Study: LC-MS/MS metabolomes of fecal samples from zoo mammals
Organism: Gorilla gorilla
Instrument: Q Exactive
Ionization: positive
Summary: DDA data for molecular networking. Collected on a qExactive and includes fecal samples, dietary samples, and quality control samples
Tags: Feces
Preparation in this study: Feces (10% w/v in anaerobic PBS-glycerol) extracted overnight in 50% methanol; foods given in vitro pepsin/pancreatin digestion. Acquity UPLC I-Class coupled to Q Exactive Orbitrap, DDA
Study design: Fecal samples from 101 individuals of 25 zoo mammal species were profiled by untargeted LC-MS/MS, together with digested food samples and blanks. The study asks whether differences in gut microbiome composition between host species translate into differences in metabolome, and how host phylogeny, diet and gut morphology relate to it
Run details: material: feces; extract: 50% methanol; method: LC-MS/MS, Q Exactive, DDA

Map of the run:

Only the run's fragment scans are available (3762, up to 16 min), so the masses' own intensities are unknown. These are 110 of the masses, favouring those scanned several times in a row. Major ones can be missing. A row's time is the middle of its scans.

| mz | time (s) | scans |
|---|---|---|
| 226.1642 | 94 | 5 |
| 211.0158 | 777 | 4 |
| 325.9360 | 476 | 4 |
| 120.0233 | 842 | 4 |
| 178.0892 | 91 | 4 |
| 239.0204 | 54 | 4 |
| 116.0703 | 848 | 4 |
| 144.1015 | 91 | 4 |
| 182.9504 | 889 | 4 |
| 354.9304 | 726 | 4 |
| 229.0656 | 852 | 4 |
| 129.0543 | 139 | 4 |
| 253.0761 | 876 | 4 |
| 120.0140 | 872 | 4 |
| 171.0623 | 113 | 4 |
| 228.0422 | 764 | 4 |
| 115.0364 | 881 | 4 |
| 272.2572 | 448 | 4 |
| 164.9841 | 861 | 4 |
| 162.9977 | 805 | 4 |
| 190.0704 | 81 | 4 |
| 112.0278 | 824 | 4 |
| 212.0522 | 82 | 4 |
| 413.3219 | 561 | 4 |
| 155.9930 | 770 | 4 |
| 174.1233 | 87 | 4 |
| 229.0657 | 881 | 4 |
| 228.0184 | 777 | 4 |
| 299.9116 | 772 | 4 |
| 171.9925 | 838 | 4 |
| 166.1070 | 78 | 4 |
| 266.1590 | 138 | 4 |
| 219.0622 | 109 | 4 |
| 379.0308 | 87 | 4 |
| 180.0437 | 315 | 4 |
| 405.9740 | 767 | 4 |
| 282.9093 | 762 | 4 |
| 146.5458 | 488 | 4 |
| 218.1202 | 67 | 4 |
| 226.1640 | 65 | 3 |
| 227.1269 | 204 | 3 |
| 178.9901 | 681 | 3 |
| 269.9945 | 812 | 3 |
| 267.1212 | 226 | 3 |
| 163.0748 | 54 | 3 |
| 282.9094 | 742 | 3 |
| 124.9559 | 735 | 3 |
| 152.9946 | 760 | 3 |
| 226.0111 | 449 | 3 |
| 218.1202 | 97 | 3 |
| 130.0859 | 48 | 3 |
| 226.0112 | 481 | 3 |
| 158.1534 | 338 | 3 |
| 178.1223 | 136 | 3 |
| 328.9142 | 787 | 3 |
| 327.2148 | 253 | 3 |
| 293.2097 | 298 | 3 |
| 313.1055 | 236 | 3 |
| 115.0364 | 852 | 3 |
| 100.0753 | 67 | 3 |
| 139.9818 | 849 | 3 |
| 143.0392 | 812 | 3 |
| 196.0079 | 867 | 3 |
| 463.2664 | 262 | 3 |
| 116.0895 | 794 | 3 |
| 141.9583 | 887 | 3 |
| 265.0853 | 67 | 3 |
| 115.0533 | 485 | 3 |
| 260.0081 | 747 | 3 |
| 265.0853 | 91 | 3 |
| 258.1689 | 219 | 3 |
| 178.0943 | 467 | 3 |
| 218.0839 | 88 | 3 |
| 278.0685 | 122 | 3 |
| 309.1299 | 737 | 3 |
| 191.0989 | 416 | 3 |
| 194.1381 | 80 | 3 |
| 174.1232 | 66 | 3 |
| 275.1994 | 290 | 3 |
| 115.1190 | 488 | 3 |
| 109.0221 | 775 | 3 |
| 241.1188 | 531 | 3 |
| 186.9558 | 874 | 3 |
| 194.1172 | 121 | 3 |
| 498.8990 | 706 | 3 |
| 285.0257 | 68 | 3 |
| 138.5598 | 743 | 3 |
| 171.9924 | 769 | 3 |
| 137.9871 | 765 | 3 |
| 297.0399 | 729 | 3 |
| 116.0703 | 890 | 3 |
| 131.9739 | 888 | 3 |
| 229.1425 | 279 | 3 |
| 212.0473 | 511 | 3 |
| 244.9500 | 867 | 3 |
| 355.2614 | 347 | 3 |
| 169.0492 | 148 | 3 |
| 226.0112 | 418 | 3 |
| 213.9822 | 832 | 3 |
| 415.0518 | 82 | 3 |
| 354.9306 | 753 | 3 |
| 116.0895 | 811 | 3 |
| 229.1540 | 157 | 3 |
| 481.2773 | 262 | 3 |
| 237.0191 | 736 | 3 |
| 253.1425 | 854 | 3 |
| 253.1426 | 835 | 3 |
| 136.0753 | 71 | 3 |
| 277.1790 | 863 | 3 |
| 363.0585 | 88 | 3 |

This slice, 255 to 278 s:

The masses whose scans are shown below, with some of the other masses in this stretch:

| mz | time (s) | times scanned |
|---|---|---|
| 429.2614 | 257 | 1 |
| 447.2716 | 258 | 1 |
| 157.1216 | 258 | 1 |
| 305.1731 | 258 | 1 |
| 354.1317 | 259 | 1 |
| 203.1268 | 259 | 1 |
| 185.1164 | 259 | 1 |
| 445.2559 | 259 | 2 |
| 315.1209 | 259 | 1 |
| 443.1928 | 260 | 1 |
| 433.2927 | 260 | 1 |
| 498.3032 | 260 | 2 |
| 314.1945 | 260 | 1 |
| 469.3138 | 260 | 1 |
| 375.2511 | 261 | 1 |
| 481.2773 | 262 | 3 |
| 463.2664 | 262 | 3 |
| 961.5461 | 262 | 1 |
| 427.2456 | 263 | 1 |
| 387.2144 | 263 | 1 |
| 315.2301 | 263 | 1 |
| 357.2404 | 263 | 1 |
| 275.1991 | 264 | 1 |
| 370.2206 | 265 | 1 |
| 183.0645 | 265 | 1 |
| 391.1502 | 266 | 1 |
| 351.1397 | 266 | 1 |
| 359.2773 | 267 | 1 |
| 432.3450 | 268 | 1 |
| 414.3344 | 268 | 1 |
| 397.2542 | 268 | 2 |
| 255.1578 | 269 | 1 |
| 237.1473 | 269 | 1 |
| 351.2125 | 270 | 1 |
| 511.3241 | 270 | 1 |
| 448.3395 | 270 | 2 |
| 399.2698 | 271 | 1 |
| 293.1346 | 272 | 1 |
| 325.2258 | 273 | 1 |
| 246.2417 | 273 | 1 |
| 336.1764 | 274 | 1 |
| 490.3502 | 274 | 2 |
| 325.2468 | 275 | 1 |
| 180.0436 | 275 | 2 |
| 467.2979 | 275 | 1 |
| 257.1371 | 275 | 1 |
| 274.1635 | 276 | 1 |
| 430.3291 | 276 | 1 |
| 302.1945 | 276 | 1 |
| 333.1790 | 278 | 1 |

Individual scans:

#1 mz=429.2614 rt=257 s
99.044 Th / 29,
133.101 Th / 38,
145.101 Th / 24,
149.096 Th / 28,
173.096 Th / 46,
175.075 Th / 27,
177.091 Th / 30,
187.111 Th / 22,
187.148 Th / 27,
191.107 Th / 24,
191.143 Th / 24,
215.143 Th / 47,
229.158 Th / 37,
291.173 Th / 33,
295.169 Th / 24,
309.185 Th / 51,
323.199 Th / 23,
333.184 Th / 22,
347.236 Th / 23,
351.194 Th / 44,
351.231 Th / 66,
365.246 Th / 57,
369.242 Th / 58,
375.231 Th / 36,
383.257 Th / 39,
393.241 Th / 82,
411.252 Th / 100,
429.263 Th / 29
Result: The ion is C26H37O5+.
Annotated peaks:
429.263: C26H37O5+ precursor
411.252: C26H35O4+
393.241: C26H33O3+
383.257: C25H35O3+
375.231: C26H31O2+
369.242: C24H33O3+
365.246: C25H33O2+
351.231: C24H31O2+
347.236: C25H31O+
333.184: C23H25O2+
323.199: C22H27O2+
309.185: C21H25O2+
295.169: C20H23O2+
229.158: C16H21O+
215.143: C15H19O+
191.143: C13H19O+
191.107: C12H15O2+
187.148: C14H19+
187.111: C13H15O+
177.091: C11H13O2+
175.075: C11H11O2+
173.096: C12H13O+
149.096: C10H13O+
145.101: C11H13+
133.101: C10H13+
99.044: C5H7O2+

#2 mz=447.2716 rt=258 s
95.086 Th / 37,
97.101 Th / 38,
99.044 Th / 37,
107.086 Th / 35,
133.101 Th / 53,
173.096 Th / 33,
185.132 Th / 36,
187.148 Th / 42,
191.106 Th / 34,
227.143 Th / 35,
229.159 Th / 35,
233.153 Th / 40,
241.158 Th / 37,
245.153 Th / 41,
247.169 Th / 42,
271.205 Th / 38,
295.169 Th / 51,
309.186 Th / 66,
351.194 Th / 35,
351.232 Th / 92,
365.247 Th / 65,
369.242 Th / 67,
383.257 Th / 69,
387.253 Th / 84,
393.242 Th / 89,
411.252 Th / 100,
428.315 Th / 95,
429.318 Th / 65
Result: The ion is C26H39O6+.
Annotated peaks:
411.252: C26H35O4+
393.242: C26H33O3+
387.253: C24H35O4+
383.257: C25H35O3+
369.242: C24H33O3+
365.247: C25H33O2+
351.232: C24H31O2+
271.205: C19H27O+
247.169: C16H23O2+
245.153: C16H21O2+
241.158: C17H21O+
233.153: C15H21O2+
229.159: C16H21O+
227.143: C16H19O+
191.106: C12H15O2+
187.148: C14H19+
185.132: C14H17+
173.096: C12H13O+
133.101: C10H13+
107.086: C8H11+
99.044: C5H7O2+
97.101: C7H13+
95.086: C7H11+

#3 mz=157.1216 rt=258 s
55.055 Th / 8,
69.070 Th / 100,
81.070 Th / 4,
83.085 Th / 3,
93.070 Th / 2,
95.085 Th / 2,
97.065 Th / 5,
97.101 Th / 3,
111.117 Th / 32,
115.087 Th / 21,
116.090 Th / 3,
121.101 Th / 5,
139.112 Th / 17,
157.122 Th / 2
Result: Ion C9H17O2+, likely [M+H]+ of C9H16O2; structure open. Class: Lactones.
Annotated peaks:
157.122: C9H17O2+ precursor
139.112: C9H15O+
121.101: C9H13+
111.117: C8H15+
97.065: C6H9O+
81.070: C6H9+
69.070: C5H9+
55.055: C4H7+
Ranked candidates for C9H16O2 [M+H]+:
Delta-nonalactone, CCCCC1CCCC(=O)O1 (0.05)
5-butan-2-yl-3-methyloxolan-2-one, CCC(C)C1CC(C)C(=O)O1 (0.04)
3-methyl-6-propyloxan-2-one, CCCC1CCC(C)C(=O)O1 (0.04)
7-ethyl-3-methyloxepan-2-one, CCC1CCCC(C)C(=O)O1 (0.04)
other (0.83)

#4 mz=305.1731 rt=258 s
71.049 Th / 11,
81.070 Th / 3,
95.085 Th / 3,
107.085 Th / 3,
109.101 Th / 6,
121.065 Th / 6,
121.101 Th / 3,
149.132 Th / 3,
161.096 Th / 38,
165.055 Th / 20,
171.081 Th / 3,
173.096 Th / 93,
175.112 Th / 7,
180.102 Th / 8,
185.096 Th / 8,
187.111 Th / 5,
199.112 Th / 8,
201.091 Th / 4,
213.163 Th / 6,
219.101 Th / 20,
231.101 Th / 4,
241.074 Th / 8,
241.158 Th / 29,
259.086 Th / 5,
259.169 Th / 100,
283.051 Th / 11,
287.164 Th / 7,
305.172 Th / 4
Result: The ion is C18H25O4+.
Annotated peaks:
305.172: C18H25O4+ precursor
287.164: C18H23O3+
259.169: C17H23O2+
241.158: C17H21O+
219.101: C13H15O3+
213.163: C16H21+
199.112: C14H15O+
187.111: C13H15O+
185.096: C13H13O+
175.112: C12H15O+
173.096: C12H13O+
165.055: C9H9O3+
161.096: C11H13O+
121.065: C8H9O+
109.101: C8H13+
71.049: C4H7O+

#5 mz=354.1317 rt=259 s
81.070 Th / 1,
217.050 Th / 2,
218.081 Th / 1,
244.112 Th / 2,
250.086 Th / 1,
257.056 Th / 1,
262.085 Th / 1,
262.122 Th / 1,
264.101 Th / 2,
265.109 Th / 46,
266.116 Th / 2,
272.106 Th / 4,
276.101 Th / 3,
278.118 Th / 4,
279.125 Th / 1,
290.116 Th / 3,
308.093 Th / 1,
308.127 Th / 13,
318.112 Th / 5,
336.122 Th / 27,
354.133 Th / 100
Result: The ion is C20H20NO5+.
Annotated peaks:
354.133: C20H20NO5+ precursor
336.122: C20H18NO4+
318.112: C20H16NO3+
308.127: C19H18NO3+
278.118: C18H16NO2+
276.101: C18H14NO2+
272.106: C19H14NO+
265.109: C17H15NO2+•
264.101: C17H14NO2+
217.050: C12H9O4+

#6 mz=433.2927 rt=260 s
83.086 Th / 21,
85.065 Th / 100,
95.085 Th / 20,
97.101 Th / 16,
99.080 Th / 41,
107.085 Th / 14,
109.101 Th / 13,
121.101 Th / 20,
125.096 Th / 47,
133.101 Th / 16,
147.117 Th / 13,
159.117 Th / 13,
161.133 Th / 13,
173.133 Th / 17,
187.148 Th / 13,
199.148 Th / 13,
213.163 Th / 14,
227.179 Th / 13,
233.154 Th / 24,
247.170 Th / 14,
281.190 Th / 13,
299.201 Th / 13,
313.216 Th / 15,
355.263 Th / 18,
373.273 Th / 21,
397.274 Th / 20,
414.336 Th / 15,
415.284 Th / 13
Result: The ion is C26H41O5+.
Annotated peaks:
415.284: C26H39O4+
397.274: C26H37O3+
373.273: C24H37O3+
355.263: C24H35O2+
313.216: C21H29O2+
299.201: C20H27O2+
247.170: C16H23O2+
233.154: C15H21O2+
227.179: C17H23+
213.163: C16H21+
199.148: C15H19+
187.148: C14H19+
173.133: C13H17+
161.133: C12H17+
159.117: C12H15+
147.117: C11H15+
133.101: C10H13+
125.096: C8H13O+
121.101: C9H13+
109.101: C8H13+
107.085: C8H11+
99.080: C6H11O+
97.101: C7H13+
95.085: C7H11+
85.065: C5H9O+
83.086: C6H11+

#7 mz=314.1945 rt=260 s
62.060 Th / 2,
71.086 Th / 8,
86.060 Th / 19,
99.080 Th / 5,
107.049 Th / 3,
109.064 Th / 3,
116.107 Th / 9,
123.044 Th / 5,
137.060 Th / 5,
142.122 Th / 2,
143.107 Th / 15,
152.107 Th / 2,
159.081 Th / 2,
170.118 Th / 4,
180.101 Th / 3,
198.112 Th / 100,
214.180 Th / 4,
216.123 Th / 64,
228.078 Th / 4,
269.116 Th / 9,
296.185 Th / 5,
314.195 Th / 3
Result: The ion is C16H28NO5+.
Annotated peaks:
314.195: C16H28NO5+ precursor
296.185: C16H26NO4+
216.123: C10H18NO4+
198.112: C10H16NO3+
170.118: C9H16NO2+
143.107: C8H15O2+
137.060: C8H9O2+
123.044: C7H7O2+
116.107: C6H14NO+
99.080: C6H11O+
86.060: C4H8NO+
71.086: C5H11+

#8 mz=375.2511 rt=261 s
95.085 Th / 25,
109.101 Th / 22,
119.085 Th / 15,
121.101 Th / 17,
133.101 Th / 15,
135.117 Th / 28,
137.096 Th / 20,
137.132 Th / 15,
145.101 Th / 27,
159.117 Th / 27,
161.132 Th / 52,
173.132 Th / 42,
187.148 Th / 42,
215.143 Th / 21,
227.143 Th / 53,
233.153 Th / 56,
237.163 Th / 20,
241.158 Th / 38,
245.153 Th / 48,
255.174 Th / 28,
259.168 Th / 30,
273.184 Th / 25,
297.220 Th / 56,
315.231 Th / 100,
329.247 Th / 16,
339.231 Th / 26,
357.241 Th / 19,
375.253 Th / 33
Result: The ion is C23H35O4+.
Annotated peaks:
375.253: C23H35O4+ precursor
357.241: C23H33O3+
339.231: C23H31O2+
329.247: C22H33O2+
315.231: C21H31O2+
297.220: C21H29O+
273.184: C18H25O2+
255.174: C18H23O+
245.153: C16H21O2+
241.158: C17H21O+
233.153: C15H21O2+
227.143: C16H19O+
215.143: C15H19O+
187.148: C14H19+
173.132: C13H17+
161.132: C12H17+
159.117: C12H15+
145.101: C11H13+
137.132: C10H17+
137.096: C9H13O+
135.117: C10H15+
133.101: C10H13+
121.101: C9H13+
119.085: C9H11+
109.101: C8H13+
95.085: C7H11+

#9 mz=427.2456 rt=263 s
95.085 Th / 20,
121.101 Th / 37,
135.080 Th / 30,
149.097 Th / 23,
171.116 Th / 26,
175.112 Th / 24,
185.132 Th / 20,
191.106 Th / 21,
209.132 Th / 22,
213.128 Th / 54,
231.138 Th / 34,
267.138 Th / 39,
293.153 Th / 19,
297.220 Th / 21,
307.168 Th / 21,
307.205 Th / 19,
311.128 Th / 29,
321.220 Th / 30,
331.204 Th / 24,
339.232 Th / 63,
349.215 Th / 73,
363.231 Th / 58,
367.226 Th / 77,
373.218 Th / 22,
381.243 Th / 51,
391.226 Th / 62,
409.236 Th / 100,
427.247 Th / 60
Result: The ion is C26H35O5+.
Annotated peaks:
427.247: C26H35O5+ precursor
409.236: C26H33O4+
391.226: C26H31O3+
381.243: C25H33O3+
367.226: C24H31O3+
363.231: C25H31O2+
349.215: C24H29O2+
339.232: C23H31O2+
331.204: C24H27O+
311.128: C19H19O4+
307.205: C22H27O+
307.168: C21H23O2+
297.220: C21H29O+
293.153: C20H21O2+
267.138: C18H19O2+
231.138: C15H19O2+
213.128: C15H17O+
209.132: C16H17+
191.106: C12H15O2+
185.132: C14H17+
175.112: C12H15O+
171.116: C13H15+
149.097: C10H13O+
135.080: C9H11O+
121.101: C9H13+
95.085: C7H11+

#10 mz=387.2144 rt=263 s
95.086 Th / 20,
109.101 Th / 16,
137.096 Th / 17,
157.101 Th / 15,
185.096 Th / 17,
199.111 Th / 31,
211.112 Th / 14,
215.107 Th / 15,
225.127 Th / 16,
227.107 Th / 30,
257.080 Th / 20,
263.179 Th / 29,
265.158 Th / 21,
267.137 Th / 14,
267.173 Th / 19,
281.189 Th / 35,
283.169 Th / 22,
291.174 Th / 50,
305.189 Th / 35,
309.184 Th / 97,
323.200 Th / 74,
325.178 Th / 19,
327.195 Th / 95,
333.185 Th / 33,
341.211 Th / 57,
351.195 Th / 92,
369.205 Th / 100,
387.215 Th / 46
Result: The ion is C23H31O5+.
Annotated peaks:
387.215: C23H31O5+ precursor
369.205: C23H29O4+
351.195: C23H27O3+
341.211: C22H29O3+
333.185: C23H25O2+
327.195: C21H27O3+
325.178: C21H25O3+
323.200: C22H27O2+
309.184: C21H25O2+
305.189: C22H25O+
291.174: C21H23O+
283.169: C19H23O2+
281.189: C20H25O+
267.173: C19H23O+
267.137: C18H19O2+
265.158: C19H21O+
263.179: C20H23+
257.080: C15H13O4+
227.107: C15H15O2+
225.127: C16H17O+
215.107: C14H15O2+
211.112: C15H15O+
199.111: C14H15O+
185.096: C13H13O+
157.101: C12H13+
137.096: C9H13O+
109.101: C8H13+
95.086: C7H11+

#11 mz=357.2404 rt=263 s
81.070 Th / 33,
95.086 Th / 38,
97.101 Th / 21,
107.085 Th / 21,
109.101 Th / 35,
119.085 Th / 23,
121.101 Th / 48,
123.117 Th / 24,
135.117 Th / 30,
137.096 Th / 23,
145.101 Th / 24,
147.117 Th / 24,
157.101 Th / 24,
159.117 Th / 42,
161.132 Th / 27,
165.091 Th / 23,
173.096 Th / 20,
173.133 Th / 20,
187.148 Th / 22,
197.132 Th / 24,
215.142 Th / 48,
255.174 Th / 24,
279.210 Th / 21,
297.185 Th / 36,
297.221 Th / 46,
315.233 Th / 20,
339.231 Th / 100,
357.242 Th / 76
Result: The ion is C23H33O3+.
Annotated peaks:
357.242: C23H33O3+ precursor
339.231: C23H31O2+
315.233: C21H31O2+
297.221: C21H29O+
297.185: C20H25O2+
279.210: C21H27+
255.174: C18H23O+
215.142: C15H19O+
197.132: C15H17+
187.148: C14H19+
173.133: C13H17+
173.096: C12H13O+
165.091: C10H13O2+
161.132: C12H17+
159.117: C12H15+
157.101: C12H13+
147.117: C11H15+
145.101: C11H13+
137.096: C9H13O+
135.117: C10H15+
123.117: C9H15+
121.101: C9H13+
119.085: C9H11+
109.101: C8H13+
107.085: C8H11+
97.101: C7H13+
95.086: C7H11+
81.070: C6H9+

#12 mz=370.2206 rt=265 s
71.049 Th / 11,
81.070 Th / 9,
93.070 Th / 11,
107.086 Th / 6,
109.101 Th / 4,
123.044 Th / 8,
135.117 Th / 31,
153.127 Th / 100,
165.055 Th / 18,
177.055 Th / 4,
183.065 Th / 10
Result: The ion is C19H32NO6+.
Annotated peaks:
183.065: C9H11O4+
165.055: C9H9O3+
153.127: C10H17O+
135.117: C10H15+
123.044: C7H7O2+
107.086: C8H11+
93.070: C7H9+
81.070: C6H9+
71.049: C4H7O+

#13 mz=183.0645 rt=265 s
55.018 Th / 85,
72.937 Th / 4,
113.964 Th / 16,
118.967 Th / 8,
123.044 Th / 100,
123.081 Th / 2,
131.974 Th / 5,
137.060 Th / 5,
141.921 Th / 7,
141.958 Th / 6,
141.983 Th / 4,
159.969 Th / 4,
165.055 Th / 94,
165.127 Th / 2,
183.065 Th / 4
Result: Ion C9H11O4+, likely [M+H]+ of C9H10O4; structure open.
Annotated peaks:
183.065: C9H11O4+ precursor
165.055: C9H9O3+
137.060: C8H9O2+
123.044: C7H7O2+
55.018: C3H3O+

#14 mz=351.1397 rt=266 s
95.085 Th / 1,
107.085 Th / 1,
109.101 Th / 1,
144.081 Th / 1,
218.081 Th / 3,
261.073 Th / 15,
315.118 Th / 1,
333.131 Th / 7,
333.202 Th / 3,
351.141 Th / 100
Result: Ion C16H24NaO7+, likely [M+Na]+ of C16H24O7; structure open.
Annotated peaks:
351.141: C16H24NaO7+ precursor
333.131: C16H22NaO6+
261.073: C12H14NaO5+
95.085: C7H11+

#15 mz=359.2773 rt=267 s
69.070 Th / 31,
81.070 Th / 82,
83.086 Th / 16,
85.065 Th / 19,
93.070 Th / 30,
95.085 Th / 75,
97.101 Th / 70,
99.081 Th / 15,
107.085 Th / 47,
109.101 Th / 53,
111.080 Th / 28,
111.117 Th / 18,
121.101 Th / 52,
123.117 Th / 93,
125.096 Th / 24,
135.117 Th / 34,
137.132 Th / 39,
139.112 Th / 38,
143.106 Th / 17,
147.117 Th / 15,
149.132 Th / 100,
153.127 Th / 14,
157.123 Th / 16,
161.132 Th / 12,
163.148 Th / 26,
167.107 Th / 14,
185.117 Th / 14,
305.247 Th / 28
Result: Level 3: related to FA 18:1;O2, with +C2H4O (+44.0262 Da). So [M+H]+ of C20H38O5. Treat the relationship as a lead only.
Annotated peaks:
305.247: C20H33O2+
153.127: C10H17O+
149.132: C11H17+
147.117: C11H15+
139.112: C9H15O+
137.132: C10H17+
135.117: C10H15+
125.096: C8H13O+
123.117: C9H15+
121.101: C9H13+
111.080: C7H11O+
109.101: C8H13+
107.085: C8H11+
99.081: C6H11O+
97.101: C7H13+
95.085: C7H11+
93.070: C7H9+
85.065: C5H9O+
83.086: C6H11+
81.070: C6H9+
69.070: C5H9+

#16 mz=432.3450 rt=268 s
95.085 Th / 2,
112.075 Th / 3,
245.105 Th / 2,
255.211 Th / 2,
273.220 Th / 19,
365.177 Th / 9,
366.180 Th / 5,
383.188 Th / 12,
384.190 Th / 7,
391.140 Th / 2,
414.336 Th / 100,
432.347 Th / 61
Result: The ion is C27H46NO3+.
Annotated peaks:
432.347: C27H46NO3+ precursor
414.336: C27H44NO2+
273.220: C19H29O+

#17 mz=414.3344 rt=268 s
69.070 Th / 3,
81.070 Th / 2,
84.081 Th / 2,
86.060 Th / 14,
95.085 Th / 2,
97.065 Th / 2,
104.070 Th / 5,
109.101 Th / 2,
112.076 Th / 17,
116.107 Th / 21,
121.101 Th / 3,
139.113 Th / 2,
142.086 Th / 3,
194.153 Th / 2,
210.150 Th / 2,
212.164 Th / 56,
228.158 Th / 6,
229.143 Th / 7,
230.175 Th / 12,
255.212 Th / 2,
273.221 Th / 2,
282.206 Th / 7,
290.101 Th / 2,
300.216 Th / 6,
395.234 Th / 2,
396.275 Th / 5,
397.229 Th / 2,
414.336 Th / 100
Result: Ion formula probably C27H44NO2+.
Annotated peaks:
414.336: C27H44NO2+ precursor
273.221: C19H29O+
212.164: C12H22NO2+
194.153: C12H20NO+
142.086: C7H12NO2+
121.101: C9H13+
116.107: C6H14NO+
112.076: C6H10NO+
104.070: C4H10NO2+
86.060: C4H8NO+
81.070: C6H9+
69.070: C5H9+

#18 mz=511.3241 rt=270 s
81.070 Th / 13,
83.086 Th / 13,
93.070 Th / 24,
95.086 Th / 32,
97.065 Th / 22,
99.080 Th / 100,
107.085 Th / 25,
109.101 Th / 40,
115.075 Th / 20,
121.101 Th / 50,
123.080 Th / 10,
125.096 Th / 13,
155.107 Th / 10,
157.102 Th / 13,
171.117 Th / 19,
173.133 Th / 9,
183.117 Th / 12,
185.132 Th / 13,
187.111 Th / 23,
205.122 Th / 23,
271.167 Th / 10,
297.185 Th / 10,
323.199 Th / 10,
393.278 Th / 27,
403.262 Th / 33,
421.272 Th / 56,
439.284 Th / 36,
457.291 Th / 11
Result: Ion C28H47O8+, likely [M+H]+ of C28H46O8; structure open.
Annotated peaks:
439.284: C28H39O4+
421.272: C28H37O3+
393.278: C27H37O2+
205.122: C13H17O2+
187.111: C13H15O+
185.132: C14H17+
183.117: C14H15+
173.133: C13H17+
171.117: C13H15+
157.102: C12H13+
155.107: C9H15O2+
125.096: C8H13O+
123.080: C8H11O+
121.101: C9H13+
115.075: C6H11O2+
109.101: C8H13+
107.085: C8H11+
99.080: C6H11O+
97.065: C6H9O+
95.086: C7H11+
93.070: C7H9+
83.086: C6H11+
81.070: C6H9+

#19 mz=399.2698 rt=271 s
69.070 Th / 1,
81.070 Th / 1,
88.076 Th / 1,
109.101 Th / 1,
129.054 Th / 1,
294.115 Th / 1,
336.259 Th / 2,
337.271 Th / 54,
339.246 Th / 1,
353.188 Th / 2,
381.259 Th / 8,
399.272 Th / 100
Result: Ion formula probably C20H40NaO6+.
Annotated peaks:
399.272: C20H40NaO6+ precursor
337.271: C19H38NaO3+

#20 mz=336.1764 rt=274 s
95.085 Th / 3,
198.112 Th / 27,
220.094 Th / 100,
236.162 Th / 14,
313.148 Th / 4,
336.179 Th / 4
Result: Ion formula probably C16H27NNaO5+. This ion alone may not settle the call.
Annotated peaks:
336.179: C16H27NNaO5+ precursor
236.162: C12H23NNaO2+
220.094: C10H15NNaO3+
198.112: C10H16NO3+

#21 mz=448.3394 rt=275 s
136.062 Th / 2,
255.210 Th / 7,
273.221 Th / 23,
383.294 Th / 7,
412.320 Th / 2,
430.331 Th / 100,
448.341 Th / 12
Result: The ion is C27H46NO4+. Class: Steroids and steroid derivatives.
Annotated peaks:
448.341: C27H46NO4+ precursor
430.331: C27H44NO3+
383.294: C26H39O2+
273.221: C19H29O+
255.210: C19H27+

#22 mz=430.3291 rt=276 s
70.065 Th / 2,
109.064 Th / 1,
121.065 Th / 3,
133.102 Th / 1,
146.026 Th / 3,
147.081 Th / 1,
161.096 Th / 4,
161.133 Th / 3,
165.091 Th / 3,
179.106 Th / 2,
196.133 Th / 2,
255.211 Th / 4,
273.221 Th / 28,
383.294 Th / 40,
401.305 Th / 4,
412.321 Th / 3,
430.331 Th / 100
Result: The ion is C27H44NO3+. Possibly formed in the source.
Annotated peaks:
430.331: C27H44NO3+ precursor
412.321: C27H42NO2+
401.305: C26H41O3+
383.294: C26H39O2+
273.221: C19H29O+
255.211: C19H27+
196.133: C11H18NO2+
179.106: C11H15O2+
165.091: C10H13O2+
161.133: C12H17+
161.096: C11H13O+
121.065: C8H9O+
70.065: C4H8N+

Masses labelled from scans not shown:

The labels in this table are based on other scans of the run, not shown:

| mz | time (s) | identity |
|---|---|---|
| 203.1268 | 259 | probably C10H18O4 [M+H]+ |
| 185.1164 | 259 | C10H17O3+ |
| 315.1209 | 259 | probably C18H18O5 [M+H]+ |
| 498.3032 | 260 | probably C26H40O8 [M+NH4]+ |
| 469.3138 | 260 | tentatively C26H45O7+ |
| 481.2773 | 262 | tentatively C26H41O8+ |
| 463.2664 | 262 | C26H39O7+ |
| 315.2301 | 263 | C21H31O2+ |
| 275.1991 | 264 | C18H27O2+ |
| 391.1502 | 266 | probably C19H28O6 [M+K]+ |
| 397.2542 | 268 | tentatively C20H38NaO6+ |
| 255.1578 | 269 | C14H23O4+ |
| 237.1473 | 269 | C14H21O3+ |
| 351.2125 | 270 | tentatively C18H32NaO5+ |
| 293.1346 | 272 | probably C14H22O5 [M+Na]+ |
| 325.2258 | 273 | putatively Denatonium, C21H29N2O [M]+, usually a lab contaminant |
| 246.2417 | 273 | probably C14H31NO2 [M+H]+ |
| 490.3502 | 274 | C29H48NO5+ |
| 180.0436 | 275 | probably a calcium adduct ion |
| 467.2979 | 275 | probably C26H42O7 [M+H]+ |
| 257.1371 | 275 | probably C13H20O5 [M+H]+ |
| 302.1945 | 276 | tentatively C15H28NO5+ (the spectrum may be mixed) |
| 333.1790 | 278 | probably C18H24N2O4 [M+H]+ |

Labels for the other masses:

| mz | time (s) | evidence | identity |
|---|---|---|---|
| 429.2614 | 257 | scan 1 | C26H37O5+ |
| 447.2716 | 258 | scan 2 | C26H39O6+ |
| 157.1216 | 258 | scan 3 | probably C9H16O2 [M+H]+ |
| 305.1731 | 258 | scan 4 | C18H25O4+ |
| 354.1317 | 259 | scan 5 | C20H20NO5+ |
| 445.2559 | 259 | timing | probably [M+H-2H2O]+ of the molecule that gives 498.3032 (C26H40O8) |
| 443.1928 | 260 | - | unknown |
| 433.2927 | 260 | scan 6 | C26H41O5+ |
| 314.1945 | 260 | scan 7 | C16H28NO5+ |
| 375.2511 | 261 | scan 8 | C23H35O4+ |
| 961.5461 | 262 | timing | probably [2M+H]+ of the molecule that gives 498.3032 (C26H40O8) |
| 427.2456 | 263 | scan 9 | C26H35O5+ |
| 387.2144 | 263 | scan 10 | C23H31O5+ |
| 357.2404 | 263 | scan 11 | C23H33O3+ |
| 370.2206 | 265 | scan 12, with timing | probably [M+NH4]+ of the molecule that gives 391.1502 (C19H28O6) |
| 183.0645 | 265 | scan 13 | probably C9H10O4 [M+H]+ |
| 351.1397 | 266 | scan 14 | probably C16H24O7 [M+Na]+ |
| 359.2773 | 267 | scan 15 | probably C20H38O5 [M+H]+ |
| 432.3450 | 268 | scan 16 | C27H46NO3+ |
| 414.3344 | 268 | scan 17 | tentatively C27H44NO2+ |
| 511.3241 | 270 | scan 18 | probably C28H46O8 [M+H]+ |
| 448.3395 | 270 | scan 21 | C27H46NO4+ |
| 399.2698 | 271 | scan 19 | tentatively C20H40NaO6+ |
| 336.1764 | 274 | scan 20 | tentatively C16H27NNaO5+ |
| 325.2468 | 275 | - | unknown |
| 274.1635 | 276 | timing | probably [M+NH4]+ of the molecule that gives 257.1371 (C13H20O5) |
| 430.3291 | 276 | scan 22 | C27H44NO3+ |

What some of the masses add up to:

- At 260 s, 3 masses probably come from one molecule, C26H40O8: 498.3032 [M+NH4]+, 445.2559 [M+H-2H2O]+ and 961.5461 [2M+H]+.
- At 266 s, 2 masses probably come from one molecule, C19H28O6: 391.1502 [M+K]+ and 370.2206 [M+NH4]+.
- At 275 s, 2 masses probably come from one molecule, C13H20O5: 257.1371 [M+H]+ and 274.1635 [M+NH4]+.